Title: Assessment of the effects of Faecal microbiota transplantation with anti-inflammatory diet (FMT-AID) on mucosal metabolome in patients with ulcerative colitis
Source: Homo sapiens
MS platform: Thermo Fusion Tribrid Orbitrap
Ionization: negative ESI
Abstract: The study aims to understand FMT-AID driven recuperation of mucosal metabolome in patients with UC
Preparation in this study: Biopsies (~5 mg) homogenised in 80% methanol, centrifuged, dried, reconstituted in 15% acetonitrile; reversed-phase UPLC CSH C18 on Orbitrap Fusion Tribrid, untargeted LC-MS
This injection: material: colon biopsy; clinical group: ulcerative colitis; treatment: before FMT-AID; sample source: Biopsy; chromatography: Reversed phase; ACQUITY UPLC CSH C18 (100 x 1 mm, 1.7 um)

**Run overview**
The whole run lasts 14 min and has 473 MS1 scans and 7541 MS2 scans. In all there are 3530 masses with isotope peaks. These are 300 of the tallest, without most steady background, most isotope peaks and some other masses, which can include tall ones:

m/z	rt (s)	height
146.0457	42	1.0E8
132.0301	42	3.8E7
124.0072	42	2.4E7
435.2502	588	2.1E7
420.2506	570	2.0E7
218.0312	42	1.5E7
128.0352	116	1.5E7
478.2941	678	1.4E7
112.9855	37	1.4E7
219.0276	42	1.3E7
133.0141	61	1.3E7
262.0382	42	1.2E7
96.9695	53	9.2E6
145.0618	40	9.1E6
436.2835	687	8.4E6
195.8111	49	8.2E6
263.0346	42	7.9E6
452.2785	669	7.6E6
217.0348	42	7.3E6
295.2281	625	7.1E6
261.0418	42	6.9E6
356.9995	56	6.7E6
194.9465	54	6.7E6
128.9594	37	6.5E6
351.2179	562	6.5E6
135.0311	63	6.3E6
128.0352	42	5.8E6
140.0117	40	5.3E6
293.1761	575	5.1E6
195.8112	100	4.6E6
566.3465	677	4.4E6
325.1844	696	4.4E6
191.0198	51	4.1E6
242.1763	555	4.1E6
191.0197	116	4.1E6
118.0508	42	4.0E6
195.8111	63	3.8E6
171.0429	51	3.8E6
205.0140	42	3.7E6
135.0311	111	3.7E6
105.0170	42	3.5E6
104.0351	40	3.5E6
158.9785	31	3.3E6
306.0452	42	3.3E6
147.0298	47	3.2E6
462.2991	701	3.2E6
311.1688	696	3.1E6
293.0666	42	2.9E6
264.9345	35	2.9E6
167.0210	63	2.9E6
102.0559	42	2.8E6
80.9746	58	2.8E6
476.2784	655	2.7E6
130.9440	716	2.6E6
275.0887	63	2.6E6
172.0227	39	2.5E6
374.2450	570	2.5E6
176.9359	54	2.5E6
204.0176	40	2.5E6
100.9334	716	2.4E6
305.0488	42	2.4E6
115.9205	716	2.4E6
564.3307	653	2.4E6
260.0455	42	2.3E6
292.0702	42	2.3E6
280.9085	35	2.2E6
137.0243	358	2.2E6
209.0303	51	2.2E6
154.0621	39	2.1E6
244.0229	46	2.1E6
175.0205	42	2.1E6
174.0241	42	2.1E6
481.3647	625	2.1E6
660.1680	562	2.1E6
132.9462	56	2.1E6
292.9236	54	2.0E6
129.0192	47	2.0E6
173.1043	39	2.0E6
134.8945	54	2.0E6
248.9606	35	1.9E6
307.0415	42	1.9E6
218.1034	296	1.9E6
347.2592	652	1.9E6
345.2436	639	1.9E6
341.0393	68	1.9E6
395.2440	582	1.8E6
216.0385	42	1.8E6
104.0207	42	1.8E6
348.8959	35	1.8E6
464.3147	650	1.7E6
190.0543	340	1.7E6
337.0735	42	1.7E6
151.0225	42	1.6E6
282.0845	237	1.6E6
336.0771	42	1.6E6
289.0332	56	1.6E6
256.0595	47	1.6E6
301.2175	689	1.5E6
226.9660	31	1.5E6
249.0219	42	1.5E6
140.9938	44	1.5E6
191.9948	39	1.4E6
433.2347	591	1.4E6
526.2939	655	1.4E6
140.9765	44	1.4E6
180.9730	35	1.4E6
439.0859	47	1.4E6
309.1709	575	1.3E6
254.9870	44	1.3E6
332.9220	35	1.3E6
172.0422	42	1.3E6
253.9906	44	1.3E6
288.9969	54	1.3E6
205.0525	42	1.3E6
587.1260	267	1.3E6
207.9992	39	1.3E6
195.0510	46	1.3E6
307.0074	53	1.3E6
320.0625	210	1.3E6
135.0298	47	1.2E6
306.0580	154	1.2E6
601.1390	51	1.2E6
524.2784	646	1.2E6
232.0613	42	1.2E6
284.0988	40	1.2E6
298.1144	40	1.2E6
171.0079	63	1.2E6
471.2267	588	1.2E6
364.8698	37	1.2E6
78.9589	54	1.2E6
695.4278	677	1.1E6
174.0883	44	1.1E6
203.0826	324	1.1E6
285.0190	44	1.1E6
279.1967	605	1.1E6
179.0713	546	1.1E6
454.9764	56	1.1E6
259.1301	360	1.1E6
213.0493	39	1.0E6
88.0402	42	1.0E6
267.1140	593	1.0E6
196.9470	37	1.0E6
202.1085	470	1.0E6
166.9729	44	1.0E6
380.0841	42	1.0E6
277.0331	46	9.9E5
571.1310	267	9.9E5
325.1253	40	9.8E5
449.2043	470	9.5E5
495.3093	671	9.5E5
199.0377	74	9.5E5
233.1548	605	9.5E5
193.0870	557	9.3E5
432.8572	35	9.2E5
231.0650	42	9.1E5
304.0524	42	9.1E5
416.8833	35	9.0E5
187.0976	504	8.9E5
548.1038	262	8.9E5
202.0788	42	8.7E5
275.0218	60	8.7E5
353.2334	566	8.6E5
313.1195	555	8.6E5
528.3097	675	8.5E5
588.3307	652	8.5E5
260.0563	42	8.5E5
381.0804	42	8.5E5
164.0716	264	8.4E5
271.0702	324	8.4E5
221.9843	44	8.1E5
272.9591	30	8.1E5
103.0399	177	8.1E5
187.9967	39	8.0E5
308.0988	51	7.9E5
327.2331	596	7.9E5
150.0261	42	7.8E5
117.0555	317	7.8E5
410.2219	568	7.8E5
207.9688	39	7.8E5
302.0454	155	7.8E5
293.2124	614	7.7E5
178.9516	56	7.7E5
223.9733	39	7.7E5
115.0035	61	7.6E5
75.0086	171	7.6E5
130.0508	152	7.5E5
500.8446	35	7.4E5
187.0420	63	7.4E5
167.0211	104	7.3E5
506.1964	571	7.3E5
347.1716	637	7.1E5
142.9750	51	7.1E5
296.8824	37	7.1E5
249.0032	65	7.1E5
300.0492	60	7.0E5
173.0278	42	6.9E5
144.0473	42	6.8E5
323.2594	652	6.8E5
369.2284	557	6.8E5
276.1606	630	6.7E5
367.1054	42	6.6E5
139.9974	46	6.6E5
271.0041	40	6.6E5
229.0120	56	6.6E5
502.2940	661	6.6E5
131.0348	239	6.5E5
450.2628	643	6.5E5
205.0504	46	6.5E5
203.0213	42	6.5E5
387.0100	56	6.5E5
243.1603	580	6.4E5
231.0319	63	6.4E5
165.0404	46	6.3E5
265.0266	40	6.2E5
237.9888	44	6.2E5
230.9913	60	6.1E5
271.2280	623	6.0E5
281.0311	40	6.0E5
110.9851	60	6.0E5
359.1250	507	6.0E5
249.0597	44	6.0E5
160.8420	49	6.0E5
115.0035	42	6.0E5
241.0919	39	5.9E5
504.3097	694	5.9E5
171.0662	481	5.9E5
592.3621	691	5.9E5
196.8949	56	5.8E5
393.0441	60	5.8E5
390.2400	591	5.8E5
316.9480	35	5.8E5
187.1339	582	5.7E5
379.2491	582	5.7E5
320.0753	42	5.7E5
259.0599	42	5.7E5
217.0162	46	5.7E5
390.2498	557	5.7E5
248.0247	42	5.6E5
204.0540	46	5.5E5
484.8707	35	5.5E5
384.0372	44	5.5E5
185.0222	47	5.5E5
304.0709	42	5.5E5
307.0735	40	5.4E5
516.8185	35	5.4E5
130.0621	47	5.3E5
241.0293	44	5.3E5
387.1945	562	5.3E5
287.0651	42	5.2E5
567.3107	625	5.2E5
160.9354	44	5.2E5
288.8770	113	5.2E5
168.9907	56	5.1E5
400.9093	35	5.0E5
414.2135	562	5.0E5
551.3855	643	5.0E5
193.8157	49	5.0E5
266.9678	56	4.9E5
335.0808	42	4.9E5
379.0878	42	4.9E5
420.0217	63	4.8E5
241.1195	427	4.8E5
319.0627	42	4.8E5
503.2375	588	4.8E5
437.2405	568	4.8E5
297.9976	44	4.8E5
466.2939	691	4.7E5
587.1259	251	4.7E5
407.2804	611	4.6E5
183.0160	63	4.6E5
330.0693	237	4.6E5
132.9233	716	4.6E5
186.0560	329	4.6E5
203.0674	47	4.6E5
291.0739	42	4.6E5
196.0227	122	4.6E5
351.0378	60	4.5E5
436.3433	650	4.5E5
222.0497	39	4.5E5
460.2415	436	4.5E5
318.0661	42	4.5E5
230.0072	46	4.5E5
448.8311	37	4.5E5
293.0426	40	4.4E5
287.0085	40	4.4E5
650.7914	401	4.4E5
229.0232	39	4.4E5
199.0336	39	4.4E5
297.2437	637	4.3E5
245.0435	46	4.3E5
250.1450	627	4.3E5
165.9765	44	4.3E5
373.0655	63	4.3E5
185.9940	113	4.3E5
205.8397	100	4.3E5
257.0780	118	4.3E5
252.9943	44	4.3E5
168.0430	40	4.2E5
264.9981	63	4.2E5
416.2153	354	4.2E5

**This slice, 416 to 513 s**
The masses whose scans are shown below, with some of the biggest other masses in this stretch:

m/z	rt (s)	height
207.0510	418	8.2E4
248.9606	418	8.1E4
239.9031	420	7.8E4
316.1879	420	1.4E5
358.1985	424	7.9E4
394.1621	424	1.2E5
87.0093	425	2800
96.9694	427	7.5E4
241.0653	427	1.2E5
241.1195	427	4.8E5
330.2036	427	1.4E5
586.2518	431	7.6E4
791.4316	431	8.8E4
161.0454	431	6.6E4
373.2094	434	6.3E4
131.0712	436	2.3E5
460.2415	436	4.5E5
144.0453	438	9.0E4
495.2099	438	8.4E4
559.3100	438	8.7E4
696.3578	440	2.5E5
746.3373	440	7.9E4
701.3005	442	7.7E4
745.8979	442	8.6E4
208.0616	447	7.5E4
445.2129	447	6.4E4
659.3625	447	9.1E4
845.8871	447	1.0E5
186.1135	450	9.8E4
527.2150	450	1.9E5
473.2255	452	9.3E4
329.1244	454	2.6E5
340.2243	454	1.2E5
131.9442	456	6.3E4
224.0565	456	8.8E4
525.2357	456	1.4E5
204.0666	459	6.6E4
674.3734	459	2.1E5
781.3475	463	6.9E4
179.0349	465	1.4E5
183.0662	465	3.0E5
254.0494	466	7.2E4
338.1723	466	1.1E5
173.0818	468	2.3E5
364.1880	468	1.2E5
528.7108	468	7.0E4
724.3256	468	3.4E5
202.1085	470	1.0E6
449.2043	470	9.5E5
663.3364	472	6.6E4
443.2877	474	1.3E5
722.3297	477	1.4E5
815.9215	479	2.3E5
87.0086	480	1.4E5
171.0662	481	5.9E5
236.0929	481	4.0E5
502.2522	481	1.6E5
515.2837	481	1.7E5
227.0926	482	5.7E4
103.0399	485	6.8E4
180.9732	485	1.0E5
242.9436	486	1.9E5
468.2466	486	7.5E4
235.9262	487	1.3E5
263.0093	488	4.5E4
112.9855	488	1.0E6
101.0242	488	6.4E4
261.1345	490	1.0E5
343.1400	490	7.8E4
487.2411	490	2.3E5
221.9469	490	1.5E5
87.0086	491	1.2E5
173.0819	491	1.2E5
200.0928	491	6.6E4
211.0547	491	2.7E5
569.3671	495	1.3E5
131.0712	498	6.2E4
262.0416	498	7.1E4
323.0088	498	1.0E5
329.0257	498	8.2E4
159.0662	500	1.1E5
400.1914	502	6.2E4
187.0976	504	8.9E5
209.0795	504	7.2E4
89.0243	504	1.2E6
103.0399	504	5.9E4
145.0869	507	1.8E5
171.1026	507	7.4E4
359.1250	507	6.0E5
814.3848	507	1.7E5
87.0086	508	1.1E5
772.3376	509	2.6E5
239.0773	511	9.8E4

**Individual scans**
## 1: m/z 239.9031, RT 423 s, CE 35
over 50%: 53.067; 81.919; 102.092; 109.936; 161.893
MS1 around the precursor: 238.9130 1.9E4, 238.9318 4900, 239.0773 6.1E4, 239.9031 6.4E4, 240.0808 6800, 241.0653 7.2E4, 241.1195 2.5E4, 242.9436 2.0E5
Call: Likely inorganic or metal-containing ion.

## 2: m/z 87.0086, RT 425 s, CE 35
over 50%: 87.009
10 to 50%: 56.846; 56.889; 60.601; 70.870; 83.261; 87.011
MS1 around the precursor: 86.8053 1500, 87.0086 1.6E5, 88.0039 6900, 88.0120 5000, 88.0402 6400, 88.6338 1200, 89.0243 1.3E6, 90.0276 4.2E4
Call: Tentative composition C3H3O3-. A better scan would help confirm this.

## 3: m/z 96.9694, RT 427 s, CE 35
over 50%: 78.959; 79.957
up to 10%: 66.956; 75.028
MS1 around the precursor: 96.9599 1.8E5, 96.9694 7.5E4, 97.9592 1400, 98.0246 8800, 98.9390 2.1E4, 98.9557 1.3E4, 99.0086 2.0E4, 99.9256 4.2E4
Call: Likely inorganic or metal-containing ion. The spectrum may be mixed.

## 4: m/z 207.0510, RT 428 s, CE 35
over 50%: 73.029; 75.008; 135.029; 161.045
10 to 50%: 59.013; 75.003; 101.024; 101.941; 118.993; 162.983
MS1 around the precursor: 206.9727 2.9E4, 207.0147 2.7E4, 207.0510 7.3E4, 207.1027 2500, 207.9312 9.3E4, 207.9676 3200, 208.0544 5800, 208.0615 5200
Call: Composition C7H11O7-; not identified further. A better scan would help confirm this.
Annotated peaks:
m/z 59.013 C2H3O2-
m/z 73.029 C3H5O2-
m/z 75.008 C2H3O3-
m/z 101.024 C4H5O3-
m/z 135.029 C4H7O5- (C3H4O2 lost)
m/z 161.045 C6H9O5- (CH2O2 lost)

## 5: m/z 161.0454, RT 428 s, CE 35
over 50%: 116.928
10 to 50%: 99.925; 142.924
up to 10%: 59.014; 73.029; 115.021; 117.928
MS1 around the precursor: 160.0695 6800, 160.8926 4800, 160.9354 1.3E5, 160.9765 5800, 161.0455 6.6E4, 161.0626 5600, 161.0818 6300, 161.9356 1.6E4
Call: Likely inorganic or metal-containing ion. The spectrum may be mixed.

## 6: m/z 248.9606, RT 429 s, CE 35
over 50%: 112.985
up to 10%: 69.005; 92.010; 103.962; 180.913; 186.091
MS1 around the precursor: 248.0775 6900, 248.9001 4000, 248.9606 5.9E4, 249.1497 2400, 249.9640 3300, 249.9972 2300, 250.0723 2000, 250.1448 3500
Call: Likely inorganic or metal-containing ion.

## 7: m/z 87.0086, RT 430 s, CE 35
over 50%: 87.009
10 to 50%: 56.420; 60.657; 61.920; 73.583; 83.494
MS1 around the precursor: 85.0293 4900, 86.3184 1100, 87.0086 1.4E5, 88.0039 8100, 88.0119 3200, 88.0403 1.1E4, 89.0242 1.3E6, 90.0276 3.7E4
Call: Tentative composition C3H3O3-. A better scan would help confirm this. Much of the strong signal is not assigned to this ion.

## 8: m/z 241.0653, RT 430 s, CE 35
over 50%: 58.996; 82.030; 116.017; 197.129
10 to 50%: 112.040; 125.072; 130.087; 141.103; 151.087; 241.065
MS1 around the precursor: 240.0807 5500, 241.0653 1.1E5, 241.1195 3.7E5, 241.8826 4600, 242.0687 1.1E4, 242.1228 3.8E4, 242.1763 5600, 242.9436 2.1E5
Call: Composition C10H13N2O3S-; not identified further. The spectrum may be mixed.
Annotated peaks:
m/z 58.996 C2H3S-
m/z 82.030 C4H4NO-
m/z 112.040 C5H6NO2-
m/z 116.017 C4H6NOS-
m/z 125.072 C6H9N2O-
m/z 141.103 C7H13N2O- (C3O2S lost)
m/z 151.087 C8H11N2O- (C2H2O2S lost)
m/z 241.065 C10H13N2O3S- (precursor)
Possible structures for C10H14N2O3S [M-H]- (probability):
alpha-Dehydrobiotin, O=C(O)C=CCCC1SCC2NC(=O)NC21: 0.17
CC=NC1C(=O)N2C1SC(C)(C)C2C(=O)O: 0.04
other: 0.79

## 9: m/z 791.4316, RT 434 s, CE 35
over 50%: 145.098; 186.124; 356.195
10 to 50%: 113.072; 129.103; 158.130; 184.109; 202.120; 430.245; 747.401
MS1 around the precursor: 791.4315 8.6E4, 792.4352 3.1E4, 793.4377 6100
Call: Unassigned.

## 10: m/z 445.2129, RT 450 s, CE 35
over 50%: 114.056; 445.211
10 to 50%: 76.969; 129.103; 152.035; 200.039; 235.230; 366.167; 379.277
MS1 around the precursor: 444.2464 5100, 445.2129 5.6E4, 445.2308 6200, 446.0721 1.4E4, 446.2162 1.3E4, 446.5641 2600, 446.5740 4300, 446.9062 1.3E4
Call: Ranked ion formulas (unconfirmed): C19H33N4O6S- 0.14.

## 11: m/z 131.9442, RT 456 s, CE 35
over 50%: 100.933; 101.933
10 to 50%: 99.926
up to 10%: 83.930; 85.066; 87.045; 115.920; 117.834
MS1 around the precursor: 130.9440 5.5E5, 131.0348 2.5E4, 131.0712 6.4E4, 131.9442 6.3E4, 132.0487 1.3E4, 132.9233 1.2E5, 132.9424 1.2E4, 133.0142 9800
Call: Likely inorganic or metal-containing ion.

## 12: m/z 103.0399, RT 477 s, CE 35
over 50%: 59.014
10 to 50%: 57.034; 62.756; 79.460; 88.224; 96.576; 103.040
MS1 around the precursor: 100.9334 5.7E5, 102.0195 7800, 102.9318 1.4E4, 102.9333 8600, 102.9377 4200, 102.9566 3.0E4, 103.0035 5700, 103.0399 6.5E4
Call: Composition C4H7O3-; not identified further. The spectrum may be mixed.
Annotated peaks:
m/z 57.034 C3H5O- (CH2O2 lost)
m/z 59.014 C2H3O2- (C2H4O lost)
m/z 103.040 C4H7O3- (precursor)

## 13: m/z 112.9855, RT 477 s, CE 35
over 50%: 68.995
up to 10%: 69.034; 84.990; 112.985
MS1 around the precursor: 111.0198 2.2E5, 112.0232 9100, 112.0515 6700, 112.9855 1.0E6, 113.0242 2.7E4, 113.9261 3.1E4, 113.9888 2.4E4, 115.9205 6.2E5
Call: [M-H]- of C2HF3O2, probably Trifluoroacetic acid, O=C(O)C(F)(F)F. Likely class: Carboxylic acids and derivatives.
Annotated peaks:
m/z 68.995 CF3- (CO2 lost)
m/z 84.990 CF3O- (CO lost)
m/z 112.985 C2F3O2- (precursor)
Possible structures for C2HF3O2 [M-H]- (probability):
Trifluoroacetic acid, O=C(O)C(F)(F)F: 0.81
other: 0.19

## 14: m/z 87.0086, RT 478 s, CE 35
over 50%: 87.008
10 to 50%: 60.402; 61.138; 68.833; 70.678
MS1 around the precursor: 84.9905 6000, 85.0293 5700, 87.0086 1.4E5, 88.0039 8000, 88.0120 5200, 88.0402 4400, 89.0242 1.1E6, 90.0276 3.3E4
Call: Tentative composition C3H3O3-. Possibly formed in the source. Much of the strong signal is not assigned to this ion.

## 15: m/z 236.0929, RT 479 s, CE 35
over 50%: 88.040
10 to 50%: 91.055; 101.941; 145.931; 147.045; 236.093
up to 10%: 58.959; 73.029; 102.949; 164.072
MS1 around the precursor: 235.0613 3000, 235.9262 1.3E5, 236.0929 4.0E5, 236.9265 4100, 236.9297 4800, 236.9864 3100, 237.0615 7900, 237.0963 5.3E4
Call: Likely N-lactoyl-phenylalanine, CC(O)C(=O)NC(Cc1ccccc1)C(=O)O or a close isomer (C12H15NO4, [M-H]-). Likely class: Carboxylic acids and derivatives.
Annotated peaks:
m/z 88.040 C3H6NO2-
m/z 91.055 C7H7-
m/z 147.045 C9H7O2- (C3H7NO2 lost)
m/z 164.072 C9H10NO2- (C3H4O2 lost)
m/z 236.093 C12H14NO4- (precursor)
Possible structures for C12H15NO4 [M-H]- (probability):
N-lactoyl-phenylalanine, CC(O)C(=O)NC(Cc1ccccc1)C(=O)O: 0.49
1-carboxyethylphenylalanine, CC(NC(Cc1ccccc1)C(=O)O)C(=O)O: 0.11
2-[(2-methoxyacetyl)amino]-3-phenylpropanoic acid, COCC(=O)NC(Cc1ccccc1)C(=O)O: 0.03
other: 0.37

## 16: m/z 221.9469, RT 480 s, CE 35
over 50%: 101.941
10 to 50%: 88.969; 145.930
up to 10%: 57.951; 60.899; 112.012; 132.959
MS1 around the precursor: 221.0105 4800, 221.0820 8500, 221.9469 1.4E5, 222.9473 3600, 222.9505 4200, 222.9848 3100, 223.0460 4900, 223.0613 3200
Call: Likely inorganic or metal-containing ion.

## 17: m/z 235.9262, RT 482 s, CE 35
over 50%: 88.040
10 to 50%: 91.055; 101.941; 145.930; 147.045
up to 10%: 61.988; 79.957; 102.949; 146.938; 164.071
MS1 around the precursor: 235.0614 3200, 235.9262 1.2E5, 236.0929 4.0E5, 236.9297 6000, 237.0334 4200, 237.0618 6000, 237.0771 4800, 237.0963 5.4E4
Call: Likely inorganic or metal-containing ion. The spectrum may be mixed.

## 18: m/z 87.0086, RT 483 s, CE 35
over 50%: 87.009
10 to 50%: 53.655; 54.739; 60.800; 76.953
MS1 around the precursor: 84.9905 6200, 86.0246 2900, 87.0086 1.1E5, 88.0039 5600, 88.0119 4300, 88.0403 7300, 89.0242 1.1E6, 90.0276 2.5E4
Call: Tentative composition C3H3O3-. Possibly formed in the source. Much of the strong signal is not assigned to this ion.

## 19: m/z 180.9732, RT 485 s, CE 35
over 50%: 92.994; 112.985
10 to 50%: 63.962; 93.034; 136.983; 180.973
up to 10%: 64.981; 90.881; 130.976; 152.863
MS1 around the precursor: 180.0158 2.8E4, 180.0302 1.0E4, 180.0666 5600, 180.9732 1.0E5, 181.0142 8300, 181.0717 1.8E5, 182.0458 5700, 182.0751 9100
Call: Likely inorganic or metal-containing ion. The spectrum may be mixed.

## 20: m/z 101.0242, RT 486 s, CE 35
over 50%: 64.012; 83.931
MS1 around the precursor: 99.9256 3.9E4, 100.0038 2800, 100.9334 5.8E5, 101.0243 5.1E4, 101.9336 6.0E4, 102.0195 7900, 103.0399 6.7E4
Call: Tentative composition C4H5O3-. A better scan would help confirm this. The spectrum may be mixed.

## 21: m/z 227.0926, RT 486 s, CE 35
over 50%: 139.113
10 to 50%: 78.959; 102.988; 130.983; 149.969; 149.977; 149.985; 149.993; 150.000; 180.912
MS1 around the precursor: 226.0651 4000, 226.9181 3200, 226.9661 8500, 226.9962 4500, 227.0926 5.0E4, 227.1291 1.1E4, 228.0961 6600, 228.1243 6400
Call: C11H15O5-; most likely C11H16O5 as [M-H]-. No structure assigned. Much of the strong signal is not assigned to this ion.

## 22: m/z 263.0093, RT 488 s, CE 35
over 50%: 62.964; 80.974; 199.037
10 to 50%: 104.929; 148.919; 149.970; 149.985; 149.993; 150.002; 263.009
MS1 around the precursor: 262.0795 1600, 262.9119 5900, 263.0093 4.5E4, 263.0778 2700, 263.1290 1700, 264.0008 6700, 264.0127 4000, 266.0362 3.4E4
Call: Ranked ion formulas (unconfirmed): C5H13O8P2- 0.56. The first would be C5H14O8P2 as [M-H]-.

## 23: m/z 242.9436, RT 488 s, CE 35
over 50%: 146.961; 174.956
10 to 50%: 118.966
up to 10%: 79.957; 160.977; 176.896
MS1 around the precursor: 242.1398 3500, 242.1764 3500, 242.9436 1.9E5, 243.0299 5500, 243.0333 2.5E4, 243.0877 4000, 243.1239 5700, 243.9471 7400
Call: Likely inorganic or metal-containing ion. A better scan would help confirm this.

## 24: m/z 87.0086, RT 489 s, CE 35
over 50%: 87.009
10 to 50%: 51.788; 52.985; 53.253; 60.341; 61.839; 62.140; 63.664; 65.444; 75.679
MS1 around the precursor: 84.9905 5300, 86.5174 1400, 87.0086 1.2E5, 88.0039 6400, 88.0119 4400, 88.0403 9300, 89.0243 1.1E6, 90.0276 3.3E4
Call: Composition C3H3O3-; not identified further. Possibly formed in the source. Much of the strong signal is not assigned to this ion.

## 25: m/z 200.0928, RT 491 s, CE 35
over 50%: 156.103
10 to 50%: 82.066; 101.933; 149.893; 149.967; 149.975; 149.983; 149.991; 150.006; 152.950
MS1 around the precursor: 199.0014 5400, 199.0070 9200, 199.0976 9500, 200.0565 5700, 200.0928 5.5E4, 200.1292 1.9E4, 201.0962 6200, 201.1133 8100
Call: Tentative composition C9H14NO4-. Much of the strong signal is not assigned to this ion.

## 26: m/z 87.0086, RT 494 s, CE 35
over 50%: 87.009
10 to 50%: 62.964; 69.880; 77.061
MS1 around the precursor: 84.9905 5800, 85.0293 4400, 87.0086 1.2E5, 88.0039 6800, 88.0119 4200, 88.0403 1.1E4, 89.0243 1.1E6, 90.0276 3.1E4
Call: Tentative composition C3H3O3-. Possibly formed in the source.

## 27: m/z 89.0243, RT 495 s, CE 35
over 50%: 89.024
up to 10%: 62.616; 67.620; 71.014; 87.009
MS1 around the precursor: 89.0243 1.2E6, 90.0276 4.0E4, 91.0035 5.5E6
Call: C3H5O3-; most likely C3H6O3 as [M-H]-. No structure assigned.

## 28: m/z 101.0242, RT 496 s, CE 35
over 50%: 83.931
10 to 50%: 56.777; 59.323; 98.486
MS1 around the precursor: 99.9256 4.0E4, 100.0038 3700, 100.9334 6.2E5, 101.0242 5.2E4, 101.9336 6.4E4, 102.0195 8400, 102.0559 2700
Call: Tentative composition C4H5O3-. A better scan would help confirm this. The spectrum may be mixed.

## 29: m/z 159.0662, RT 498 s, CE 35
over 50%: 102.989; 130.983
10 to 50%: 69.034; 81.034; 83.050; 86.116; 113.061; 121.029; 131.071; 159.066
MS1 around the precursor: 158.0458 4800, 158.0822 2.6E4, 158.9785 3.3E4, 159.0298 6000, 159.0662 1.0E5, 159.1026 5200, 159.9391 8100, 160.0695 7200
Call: Tentative composition C7H11O4-. Much of the strong signal is not assigned to this ion.

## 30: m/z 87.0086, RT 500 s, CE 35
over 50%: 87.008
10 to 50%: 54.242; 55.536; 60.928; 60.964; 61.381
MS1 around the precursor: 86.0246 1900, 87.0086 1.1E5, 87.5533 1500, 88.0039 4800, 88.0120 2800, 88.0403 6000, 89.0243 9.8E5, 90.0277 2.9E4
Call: Composition C3H3O3-; not identified further. Possibly formed in the source. Much of the strong signal is not assigned to this ion.

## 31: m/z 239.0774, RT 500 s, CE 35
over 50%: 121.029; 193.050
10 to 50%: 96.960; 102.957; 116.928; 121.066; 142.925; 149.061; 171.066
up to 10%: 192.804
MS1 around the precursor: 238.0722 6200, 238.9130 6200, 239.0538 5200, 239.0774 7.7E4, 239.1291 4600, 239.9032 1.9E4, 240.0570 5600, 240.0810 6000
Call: Tentative composition C8H15O8-. A better scan would help confirm this. Much of the strong signal is not assigned to this ion.

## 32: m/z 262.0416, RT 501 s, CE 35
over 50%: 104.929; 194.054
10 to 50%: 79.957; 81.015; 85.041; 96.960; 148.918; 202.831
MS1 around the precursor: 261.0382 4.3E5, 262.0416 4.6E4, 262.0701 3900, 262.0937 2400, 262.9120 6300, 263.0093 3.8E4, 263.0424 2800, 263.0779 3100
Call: Likely inorganic or metal-containing ion. A better scan would help confirm this.

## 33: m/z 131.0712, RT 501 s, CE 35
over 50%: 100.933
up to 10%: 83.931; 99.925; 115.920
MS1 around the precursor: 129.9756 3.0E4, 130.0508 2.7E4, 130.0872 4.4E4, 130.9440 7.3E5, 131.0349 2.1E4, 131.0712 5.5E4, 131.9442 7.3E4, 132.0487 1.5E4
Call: Likely inorganic or metal-containing ion. The spectrum may be mixed.

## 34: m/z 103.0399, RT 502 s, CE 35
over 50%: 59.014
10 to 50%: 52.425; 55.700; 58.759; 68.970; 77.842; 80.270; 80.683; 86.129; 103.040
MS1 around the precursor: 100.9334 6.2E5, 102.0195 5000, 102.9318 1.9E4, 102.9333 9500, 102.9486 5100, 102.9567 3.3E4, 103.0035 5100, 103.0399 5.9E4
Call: Composition C4H7O3-; not identified further. A better scan would help confirm this. Much of the strong signal is not assigned to this ion. The spectrum may be mixed.

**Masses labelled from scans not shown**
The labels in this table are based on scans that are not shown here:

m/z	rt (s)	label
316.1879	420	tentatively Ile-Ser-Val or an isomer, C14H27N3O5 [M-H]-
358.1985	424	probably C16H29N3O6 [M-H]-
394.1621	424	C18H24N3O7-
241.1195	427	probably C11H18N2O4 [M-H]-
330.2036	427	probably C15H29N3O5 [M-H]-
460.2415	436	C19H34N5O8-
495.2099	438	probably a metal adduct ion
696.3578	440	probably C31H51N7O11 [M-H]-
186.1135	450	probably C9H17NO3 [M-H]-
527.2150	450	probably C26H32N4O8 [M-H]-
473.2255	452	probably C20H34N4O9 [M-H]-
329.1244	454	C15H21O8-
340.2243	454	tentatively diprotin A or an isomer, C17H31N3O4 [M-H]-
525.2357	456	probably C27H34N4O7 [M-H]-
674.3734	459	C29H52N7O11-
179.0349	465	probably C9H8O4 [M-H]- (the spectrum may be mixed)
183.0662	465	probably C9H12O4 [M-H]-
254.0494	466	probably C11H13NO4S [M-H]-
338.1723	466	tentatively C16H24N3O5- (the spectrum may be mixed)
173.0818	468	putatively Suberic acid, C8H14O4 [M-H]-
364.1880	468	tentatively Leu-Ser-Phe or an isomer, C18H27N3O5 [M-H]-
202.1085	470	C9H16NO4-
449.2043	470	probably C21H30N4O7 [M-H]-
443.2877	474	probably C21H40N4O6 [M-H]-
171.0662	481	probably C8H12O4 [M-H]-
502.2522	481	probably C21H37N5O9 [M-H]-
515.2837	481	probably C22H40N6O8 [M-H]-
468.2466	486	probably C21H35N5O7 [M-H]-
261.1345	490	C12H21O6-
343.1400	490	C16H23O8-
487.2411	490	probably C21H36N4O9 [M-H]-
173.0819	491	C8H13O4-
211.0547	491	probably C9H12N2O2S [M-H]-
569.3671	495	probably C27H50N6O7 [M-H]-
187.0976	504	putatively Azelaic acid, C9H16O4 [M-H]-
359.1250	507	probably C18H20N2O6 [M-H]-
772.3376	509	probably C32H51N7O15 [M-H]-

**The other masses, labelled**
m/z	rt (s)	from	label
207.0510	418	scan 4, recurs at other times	probably C7H11O7- (perhaps background, or a peak's tail)
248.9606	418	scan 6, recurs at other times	probably an inorganic or metal-containing ion (perhaps background, or a peak's tail)
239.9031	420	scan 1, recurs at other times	probably an inorganic or metal-containing ion (perhaps background, or a peak's tail)
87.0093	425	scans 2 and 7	tentatively C3H3O3-
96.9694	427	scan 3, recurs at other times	probably an inorganic or metal-containing ion (perhaps background, or a peak's tail)
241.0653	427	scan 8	C10H13N2O3S- (the spectrum may be mixed)
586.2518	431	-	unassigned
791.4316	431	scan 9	unassigned
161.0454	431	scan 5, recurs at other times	probably an inorganic or metal-containing ion (perhaps background, or a peak's tail)
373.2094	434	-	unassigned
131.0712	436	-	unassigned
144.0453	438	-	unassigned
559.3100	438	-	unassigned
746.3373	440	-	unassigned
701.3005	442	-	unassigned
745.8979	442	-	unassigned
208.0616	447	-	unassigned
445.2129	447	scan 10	unassigned
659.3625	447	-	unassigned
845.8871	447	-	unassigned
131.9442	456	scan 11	probably an inorganic or metal-containing ion
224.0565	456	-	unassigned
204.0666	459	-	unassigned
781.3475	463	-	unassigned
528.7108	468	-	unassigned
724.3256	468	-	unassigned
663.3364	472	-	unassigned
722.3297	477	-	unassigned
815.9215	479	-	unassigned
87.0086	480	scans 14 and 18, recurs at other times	tentatively C3H3O3- (the spectrum may be mixed) (perhaps background, or a peak's tail)
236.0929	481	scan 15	likely N-lactoyl-phenylalanine or an isomer, C12H15NO4 [M-H]-
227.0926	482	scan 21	probably C11H16O5 [M-H]- (the spectrum may be mixed)
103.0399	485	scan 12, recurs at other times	C4H7O3- (the spectrum may be mixed) (perhaps background, or a peak's tail)
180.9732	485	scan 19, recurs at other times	probably an inorganic or metal-containing ion (perhaps background, or a peak's tail)
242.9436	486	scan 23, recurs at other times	probably an inorganic or metal-containing ion (perhaps background, or a peak's tail)
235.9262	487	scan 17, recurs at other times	probably an inorganic or metal-containing ion (perhaps background, or a peak's tail)
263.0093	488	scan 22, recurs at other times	unassigned (perhaps background, or a peak's tail)
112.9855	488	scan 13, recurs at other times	likely Trifluoroacetic acid, C2HF3O2 [M-H]-, usually a lab contaminant (perhaps background, or a peak's tail)
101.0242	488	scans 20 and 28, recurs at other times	tentatively C4H5O3- (the spectrum may be mixed) (perhaps background, or a peak's tail)
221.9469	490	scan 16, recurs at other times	probably an inorganic or metal-containing ion (perhaps background, or a peak's tail)
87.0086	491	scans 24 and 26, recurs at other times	probably C3H3O3- (the spectrum may be mixed) (perhaps background, or a peak's tail)
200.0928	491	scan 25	tentatively C9H14NO4- (the spectrum may be mixed)
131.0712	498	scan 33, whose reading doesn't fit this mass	unassigned
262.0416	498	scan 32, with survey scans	probably an isotope peak of 261.0382
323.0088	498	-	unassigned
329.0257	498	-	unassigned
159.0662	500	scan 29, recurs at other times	tentatively C7H11O4- (the spectrum may be mixed) (perhaps background, or a peak's tail)
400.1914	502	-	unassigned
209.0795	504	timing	probably [M+Na-2H]- of the molecule that gives 187.0976 (putatively Azelaic acid)
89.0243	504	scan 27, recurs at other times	probably C3H6O3 [M-H]- (perhaps background, or a peak's tail)
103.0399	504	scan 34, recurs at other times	probably C4H7O3- (the spectrum may be mixed) (perhaps background, or a peak's tail)
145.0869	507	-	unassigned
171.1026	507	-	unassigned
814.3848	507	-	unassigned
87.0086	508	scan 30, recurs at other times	probably C3H3O3- (the spectrum may be mixed) (perhaps background, or a peak's tail)
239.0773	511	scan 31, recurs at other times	tentatively C8H15O8- (the spectrum may be mixed) (perhaps background, or a peak's tail)

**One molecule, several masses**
- At 504 s, 2 masses probably come from one molecule, putatively Azelaic acid (C9H16O4): 187.0976 [M-H]- and 209.0795 [M+Na-2H]-.